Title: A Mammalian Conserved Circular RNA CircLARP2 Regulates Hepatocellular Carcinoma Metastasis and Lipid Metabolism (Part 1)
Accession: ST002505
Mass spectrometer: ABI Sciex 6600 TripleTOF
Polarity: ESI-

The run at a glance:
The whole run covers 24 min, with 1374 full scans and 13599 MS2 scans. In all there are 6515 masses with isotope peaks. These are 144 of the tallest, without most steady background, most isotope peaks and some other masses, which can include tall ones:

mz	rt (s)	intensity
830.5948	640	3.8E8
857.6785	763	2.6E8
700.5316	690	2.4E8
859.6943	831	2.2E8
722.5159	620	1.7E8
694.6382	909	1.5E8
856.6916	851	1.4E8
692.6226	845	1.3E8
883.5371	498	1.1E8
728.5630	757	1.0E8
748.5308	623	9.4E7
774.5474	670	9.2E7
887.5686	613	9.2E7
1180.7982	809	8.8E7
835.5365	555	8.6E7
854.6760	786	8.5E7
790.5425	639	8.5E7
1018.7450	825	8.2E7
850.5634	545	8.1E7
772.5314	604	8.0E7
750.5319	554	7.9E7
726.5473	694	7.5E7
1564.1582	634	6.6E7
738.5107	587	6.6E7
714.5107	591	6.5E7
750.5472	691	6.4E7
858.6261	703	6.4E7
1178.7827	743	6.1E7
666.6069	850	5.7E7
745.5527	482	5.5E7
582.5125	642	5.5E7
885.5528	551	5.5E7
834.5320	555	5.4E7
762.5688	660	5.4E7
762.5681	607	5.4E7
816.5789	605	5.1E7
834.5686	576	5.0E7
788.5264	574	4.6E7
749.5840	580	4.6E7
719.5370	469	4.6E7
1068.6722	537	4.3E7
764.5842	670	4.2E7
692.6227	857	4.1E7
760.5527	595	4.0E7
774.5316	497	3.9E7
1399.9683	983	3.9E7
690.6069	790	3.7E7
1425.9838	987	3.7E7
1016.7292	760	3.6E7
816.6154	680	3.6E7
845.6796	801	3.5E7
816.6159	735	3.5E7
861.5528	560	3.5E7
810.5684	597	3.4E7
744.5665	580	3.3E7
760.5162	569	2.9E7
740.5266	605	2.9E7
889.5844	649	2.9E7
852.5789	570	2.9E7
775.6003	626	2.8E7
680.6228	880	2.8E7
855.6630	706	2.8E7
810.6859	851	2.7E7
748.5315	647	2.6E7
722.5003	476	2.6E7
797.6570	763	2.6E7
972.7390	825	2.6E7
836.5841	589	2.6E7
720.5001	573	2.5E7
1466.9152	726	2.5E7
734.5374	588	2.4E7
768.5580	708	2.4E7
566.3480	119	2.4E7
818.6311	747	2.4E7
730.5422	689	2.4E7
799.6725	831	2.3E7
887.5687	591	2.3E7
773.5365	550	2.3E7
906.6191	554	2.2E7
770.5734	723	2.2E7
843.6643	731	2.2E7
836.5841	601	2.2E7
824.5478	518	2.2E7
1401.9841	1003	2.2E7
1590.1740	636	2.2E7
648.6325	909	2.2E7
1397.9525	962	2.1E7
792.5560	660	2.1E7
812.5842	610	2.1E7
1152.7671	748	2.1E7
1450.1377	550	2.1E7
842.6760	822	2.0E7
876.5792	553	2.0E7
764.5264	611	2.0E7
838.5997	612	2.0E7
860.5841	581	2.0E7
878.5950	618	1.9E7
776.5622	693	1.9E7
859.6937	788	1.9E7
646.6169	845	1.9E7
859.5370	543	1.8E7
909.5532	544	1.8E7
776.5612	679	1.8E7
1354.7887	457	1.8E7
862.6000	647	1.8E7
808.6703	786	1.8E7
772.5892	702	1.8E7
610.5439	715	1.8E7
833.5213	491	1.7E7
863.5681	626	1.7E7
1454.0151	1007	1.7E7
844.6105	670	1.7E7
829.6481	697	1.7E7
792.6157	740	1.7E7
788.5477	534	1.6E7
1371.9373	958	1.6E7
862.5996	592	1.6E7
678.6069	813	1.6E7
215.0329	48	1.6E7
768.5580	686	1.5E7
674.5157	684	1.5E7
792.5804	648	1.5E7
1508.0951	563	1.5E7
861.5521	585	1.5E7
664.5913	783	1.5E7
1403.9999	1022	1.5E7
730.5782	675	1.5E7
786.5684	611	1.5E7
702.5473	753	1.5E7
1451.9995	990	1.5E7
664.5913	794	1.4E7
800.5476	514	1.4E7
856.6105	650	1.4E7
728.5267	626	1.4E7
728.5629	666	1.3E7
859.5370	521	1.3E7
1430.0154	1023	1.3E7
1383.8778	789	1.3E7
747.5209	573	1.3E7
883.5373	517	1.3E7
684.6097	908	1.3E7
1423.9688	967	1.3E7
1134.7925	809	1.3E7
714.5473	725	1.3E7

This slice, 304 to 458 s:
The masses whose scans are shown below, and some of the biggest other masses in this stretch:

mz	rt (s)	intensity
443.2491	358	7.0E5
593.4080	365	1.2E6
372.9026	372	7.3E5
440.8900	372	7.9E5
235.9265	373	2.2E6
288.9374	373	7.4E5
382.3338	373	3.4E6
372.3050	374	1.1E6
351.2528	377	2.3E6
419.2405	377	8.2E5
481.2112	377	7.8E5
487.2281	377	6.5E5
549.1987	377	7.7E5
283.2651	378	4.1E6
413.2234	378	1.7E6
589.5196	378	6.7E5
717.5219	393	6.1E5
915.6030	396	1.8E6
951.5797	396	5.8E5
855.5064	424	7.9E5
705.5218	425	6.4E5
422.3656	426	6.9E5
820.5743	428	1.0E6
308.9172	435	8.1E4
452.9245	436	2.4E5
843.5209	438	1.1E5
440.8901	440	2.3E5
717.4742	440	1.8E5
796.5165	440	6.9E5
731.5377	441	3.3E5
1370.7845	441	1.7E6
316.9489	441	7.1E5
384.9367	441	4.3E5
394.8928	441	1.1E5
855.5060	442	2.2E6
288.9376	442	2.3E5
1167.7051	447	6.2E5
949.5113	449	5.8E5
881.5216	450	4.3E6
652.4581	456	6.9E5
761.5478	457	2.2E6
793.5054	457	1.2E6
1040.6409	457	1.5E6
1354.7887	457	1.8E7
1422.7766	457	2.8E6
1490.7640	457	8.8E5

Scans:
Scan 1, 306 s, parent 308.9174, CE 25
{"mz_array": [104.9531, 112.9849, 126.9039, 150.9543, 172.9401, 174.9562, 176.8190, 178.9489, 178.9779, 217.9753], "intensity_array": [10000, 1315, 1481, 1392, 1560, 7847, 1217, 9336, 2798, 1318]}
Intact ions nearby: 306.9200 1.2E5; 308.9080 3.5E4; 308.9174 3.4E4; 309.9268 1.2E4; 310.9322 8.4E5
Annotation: Likely inorganic or metal-containing ion. The spectrum may be mixed.

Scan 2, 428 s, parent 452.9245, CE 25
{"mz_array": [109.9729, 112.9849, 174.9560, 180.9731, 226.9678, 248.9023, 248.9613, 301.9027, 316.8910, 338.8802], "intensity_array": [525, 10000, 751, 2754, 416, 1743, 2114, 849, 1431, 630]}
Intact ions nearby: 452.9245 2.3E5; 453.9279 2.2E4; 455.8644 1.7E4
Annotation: Likely inorganic or metal-containing ion.

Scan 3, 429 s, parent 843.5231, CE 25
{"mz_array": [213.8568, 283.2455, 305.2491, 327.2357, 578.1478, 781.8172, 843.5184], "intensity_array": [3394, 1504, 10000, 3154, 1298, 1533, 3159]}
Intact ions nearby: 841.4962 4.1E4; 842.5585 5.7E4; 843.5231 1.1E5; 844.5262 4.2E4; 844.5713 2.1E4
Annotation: Composition C48H76O10P-; not identified further. This scan alone may not settle the call.

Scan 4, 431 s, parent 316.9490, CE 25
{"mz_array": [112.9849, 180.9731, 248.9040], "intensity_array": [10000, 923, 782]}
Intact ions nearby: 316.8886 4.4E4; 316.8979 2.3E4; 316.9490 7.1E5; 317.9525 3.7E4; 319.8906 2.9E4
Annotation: Likely inorganic or metal-containing ion.

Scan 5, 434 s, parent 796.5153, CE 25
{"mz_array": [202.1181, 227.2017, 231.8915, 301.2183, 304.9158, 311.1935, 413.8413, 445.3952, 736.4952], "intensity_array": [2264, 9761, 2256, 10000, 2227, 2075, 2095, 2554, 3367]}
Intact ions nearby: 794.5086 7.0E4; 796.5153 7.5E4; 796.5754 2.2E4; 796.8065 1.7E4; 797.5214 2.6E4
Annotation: Level 3: PC 14:0_20:5 | C42H74NO8P | [M+HCOO]-.
Peak assignments:
- 227.2017 C14H27O2-
- 301.2183 C20H29O2-
- 445.3952 C29H51NO2-•
- 736.4952 C41H71NO8P-

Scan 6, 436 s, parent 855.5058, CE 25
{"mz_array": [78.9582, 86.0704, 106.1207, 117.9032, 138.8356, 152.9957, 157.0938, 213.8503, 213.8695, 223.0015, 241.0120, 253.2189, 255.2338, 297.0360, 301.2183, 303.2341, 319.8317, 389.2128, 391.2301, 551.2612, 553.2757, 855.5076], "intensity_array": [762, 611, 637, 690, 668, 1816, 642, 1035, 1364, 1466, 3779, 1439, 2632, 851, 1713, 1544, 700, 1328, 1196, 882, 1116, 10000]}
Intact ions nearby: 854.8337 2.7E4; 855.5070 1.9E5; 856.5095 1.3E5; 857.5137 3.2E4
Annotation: PI 36:5, C45H77O13P, [M-H]-; phosphatidylinositol by its class-specific fragments.
Peak assignments:
- 152.9957 C3H6O5P-
- 223.0015 C6H8O7P-
- 241.0120 C6H10O8P-
- 253.2189 C16H29O2-
- 255.2338 C16H31O2-
- 301.2183 C20H29O2-
- 303.2341 C20H31O2-
- 389.2128 C26H29O3-
- 391.2301 C26H31O3-
- 855.5076 C45H76O13P- precursor

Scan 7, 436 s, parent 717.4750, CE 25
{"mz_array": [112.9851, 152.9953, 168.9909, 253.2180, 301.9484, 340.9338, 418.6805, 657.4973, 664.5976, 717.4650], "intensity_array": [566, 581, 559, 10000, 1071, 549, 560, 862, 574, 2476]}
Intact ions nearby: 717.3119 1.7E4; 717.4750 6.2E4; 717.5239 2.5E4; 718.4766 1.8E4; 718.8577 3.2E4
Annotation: The fragments point to phosphatidylglycerol (or its isomer BMP): PG 16:1_16:1, C38H71O10P, [M-H]-.
Peak assignments:
- 152.9953 C3H6O5P-
- 168.9909 C3H6O6P-
- 253.2180 C16H29O2-
- 717.4650 C38H70O10P- precursor

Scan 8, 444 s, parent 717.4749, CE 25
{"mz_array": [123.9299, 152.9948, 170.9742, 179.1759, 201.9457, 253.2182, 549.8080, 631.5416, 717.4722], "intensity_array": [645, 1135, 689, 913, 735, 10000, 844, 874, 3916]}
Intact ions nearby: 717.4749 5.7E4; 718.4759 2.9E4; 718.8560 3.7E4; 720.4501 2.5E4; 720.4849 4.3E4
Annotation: Tentative composition C38H70O10P-.
Peak assignments:
- 253.2182 C16H29O2-
- 717.4722 C38H70O10P- precursor

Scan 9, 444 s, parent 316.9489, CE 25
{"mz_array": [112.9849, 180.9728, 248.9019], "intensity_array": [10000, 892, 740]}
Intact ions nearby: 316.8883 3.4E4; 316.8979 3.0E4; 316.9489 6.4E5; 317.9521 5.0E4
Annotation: Likely inorganic or metal-containing ion.

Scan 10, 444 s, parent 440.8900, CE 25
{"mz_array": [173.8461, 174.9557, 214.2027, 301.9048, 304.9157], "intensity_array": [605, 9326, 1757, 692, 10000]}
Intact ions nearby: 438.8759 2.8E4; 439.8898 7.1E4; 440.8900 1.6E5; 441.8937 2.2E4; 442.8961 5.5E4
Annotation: Likely inorganic or metal-containing ion.

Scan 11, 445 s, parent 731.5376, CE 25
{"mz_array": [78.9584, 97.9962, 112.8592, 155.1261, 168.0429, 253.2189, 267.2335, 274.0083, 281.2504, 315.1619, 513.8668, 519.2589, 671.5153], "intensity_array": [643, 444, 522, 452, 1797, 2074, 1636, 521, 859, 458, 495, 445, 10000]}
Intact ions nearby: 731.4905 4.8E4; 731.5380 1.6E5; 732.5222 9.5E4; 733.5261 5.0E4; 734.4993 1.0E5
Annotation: Level 3: SM 33:2;O2 | C38H75N2O6P | [M+HCOO]-.
Peak assignments:
- 78.9584 O3P-
- 168.0429 C4H11NO4P-
- 253.2189 C16H29O2-
- 267.2335 C17H31O2-
- 281.2504 C18H33O2-
- 315.1619 C19H23O4-
- 671.5153 C37H72N2O6P-

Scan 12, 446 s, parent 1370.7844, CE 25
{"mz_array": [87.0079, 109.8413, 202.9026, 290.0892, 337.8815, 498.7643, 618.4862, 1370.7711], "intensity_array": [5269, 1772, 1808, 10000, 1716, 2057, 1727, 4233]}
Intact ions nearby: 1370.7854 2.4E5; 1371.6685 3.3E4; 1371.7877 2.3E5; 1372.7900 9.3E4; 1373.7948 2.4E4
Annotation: [M-H]- of C65H117N3O27; a weak lead is CCCCCCCCCCCCCC=CC(O)C(COC1OC(CO)C(OC2OC(CO)C(OC3OC(CO)C(O)C(O)C3NC(C)=O)C(OC3(C(=O)O)CC(O)C(NC(=O)CO)C(C(O)C(O)CO)O3)C2O)C(O)C1O)NC(=O)CCCCCCCCCCCCCCC or something close to it. Likely class: Sphingolipids. This scan alone may not settle the call.
Peak assignments:
- 290.0892 C11H16NO8-
- 1370.7711 C65H116N3O27- precursor
Candidates for C65H117N3O27 [M-H]-, with the chance of each:
- 0.35 CCCCCCCCCCCCCC=CC(O)C(COC1OC(CO)C(OC2OC(CO)C(OC3OC(CO)C(O)C(O)C3NC(C)=O)C(OC3(C(=O)O)CC(O)C(NC(=O)CO)C(C(O)C(O)CO)O3)C2O)C(O)C1O)NC(=O)CCCCCCCCCCCCCCC
- 0.65 none of these

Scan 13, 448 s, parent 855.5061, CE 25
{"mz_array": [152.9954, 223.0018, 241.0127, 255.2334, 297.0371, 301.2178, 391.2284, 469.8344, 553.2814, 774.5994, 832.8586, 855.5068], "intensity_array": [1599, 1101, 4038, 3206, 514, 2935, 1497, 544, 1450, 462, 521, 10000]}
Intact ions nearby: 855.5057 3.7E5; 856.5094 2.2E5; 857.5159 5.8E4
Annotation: Level 3: PI 16:0_20:5 | C45H77O13P | [M-H]-.
Peak assignments:
- 152.9954 C3H6O5P-
- 223.0018 C6H8O7P-
- 241.0127 C6H10O8P-
- 255.2334 C16H31O2-
- 301.2178 C20H29O2-
- 391.2284 C26H31O3-
- 553.2814 C25H46O11P-
- 855.5068 C45H76O13P- precursor

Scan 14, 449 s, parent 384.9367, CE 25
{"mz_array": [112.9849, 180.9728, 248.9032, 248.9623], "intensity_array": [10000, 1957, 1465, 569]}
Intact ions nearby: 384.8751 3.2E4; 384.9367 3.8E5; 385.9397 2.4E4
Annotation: Likely salt cluster ion: C6O6F9Na2-.

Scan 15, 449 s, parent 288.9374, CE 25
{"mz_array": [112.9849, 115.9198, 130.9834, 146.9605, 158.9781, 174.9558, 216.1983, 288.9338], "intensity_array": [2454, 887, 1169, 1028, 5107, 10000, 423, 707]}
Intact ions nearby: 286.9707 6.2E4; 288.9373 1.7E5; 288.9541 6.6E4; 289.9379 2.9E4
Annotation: Likely inorganic or metal-containing ion.

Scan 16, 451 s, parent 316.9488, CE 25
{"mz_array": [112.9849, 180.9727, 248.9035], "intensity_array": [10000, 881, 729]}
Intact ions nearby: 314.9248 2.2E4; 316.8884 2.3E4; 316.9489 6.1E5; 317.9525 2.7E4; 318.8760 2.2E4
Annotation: Likely inorganic or metal-containing ion.

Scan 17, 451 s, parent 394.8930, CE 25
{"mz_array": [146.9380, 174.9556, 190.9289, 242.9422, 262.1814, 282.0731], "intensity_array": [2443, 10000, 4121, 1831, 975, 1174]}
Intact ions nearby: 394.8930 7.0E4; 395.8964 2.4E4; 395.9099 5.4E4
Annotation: Likely inorganic or metal-containing ion.

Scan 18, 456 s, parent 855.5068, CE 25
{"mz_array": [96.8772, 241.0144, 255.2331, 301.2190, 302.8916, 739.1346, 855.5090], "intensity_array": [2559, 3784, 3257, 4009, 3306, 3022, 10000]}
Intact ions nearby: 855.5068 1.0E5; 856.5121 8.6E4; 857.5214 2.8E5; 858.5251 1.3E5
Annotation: Probably PI 36:5, C45H77O13P, as [M-H]-.
Peak assignments:
- 255.2331 C16H31O2-
- 301.2190 C20H29O2-
- 855.5090 C45H76O13P- precursor

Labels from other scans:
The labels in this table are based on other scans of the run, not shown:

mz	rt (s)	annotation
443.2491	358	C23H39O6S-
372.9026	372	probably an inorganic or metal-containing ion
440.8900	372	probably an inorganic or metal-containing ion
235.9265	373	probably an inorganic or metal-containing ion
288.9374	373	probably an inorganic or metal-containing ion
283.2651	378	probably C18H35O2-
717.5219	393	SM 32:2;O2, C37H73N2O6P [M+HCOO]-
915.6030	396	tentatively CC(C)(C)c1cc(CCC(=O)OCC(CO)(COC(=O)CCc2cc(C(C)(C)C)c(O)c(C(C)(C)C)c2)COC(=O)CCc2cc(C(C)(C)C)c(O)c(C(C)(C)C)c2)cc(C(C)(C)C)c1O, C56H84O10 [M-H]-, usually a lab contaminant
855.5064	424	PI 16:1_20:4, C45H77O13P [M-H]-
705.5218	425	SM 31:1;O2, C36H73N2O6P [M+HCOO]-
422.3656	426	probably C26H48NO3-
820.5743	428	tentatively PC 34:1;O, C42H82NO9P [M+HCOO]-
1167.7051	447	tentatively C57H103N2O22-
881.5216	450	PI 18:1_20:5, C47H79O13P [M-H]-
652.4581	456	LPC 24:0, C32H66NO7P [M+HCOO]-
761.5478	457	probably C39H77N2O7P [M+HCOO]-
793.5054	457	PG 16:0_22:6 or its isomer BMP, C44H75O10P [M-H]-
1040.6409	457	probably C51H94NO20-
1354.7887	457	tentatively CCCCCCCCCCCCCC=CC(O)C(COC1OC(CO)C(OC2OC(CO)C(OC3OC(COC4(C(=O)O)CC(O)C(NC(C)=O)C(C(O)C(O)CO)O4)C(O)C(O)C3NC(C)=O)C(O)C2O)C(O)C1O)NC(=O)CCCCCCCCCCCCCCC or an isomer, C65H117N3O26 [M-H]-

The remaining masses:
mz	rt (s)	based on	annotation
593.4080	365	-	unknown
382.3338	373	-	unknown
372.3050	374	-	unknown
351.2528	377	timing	probably [M-H+HCOONa]- of the molecule that gives 283.2651 (C18H36O2)
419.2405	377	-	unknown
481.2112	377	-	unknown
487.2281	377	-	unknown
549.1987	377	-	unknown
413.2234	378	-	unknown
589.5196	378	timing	probably [2M+Na-2H]- of the molecule that gives 283.2651 (C18H36O2)
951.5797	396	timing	probably [M+Cl]- of the molecule that gives 915.6030 (C56H84O10), usually a lab contaminant
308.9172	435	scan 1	probably an inorganic or metal-containing ion
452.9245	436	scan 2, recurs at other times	probably an inorganic or metal-containing ion (perhaps background, or a peak's tail)
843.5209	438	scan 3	probably C48H76O10P-
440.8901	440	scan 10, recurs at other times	probably an inorganic or metal-containing ion (perhaps background, or a peak's tail)
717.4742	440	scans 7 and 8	PG 16:1_16:1 or its isomer BMP, C38H71O10P [M-H]-
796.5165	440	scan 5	PC 14:0_20:5, C42H74NO8P [M+HCOO]-
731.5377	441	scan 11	SM 33:2;O2, C38H75N2O6P [M+HCOO]-
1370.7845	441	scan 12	tentatively CCCCCCCCCCCCCC=CC(O)C(COC1OC(CO)C(OC2OC(CO)C(OC3OC(CO)C(O)C(O)C3NC(C)=O)C(OC3(C(=O)O)CC(O)C(NC(=O)CO)C(C(O)C(O)CO)O3)C2O)C(O)C1O)NC(=O)CCCCCCCCCCCCCCC or an isomer, C65H117N3O27 [M-H]-
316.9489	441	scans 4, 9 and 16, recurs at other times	probably an inorganic or metal-containing ion (perhaps background, or a peak's tail)
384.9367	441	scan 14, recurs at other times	probably a salt cluster ion (perhaps background, or a peak's tail)
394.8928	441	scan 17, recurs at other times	probably an inorganic or metal-containing ion (perhaps background, or a peak's tail)
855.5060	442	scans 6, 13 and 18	PI 36:5, C45H77O13P [M-H]-
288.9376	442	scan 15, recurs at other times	probably an inorganic or metal-containing ion (perhaps background, or a peak's tail)
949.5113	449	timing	probably [M-H+HCOONa]- of the molecule that gives 881.5216 (PI 18:1_20:5)
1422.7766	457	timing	probably [M-H+HCOONa]- of the molecule that gives 1354.7887 (C65H117N3O26)
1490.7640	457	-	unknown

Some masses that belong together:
- At 378 s, 3 masses probably come from one molecule, C18H36O2: 283.2651 [M-H]-, 351.2528 [M-H+HCOONa]- and 589.5196 [2M+Na-2H]-.
- At 396 s, 2 masses probably come from one molecule, tentatively CC(C)(C)c1cc(CCC(=O)OCC(CO)(COC(=O)CCc2cc(C(C)(C)C)c(O)c(C(C)(C)C)c2)COC(=O)CCc2cc(C(C)(C)C)c(O)c(C(C)(C)C)c2)cc(C(C)(C)C)c1O (C56H84O10), usually a lab contaminant: 915.6030 [M-H]- and 951.5797 [M+Cl]-.
- At 450 s, 2 masses probably come from one molecule, PI 18:1_20:5 (C47H79O13P): 881.5216 [M-H]- and 949.5113 [M-H+HCOONa]-.
- At 457 s, 2 masses probably come from one molecule, tentatively CCCCCCCCCCCCCC=CC(O)C(COC1OC(CO)C(OC2OC(CO)C(OC3OC(COC4(C(=O)O)CC(O)C(NC(C)=O)C(C(O)C(O)CO)O4)C(O)C(O)C3NC(C)=O)C(O)C2O)C(O)C1O)NC(=O)CCCCCCCCCCCCCCC or an isomer (C65H117N3O26): 1354.7887 [M-H]- and 1422.7766 [M-H+HCOONa]-.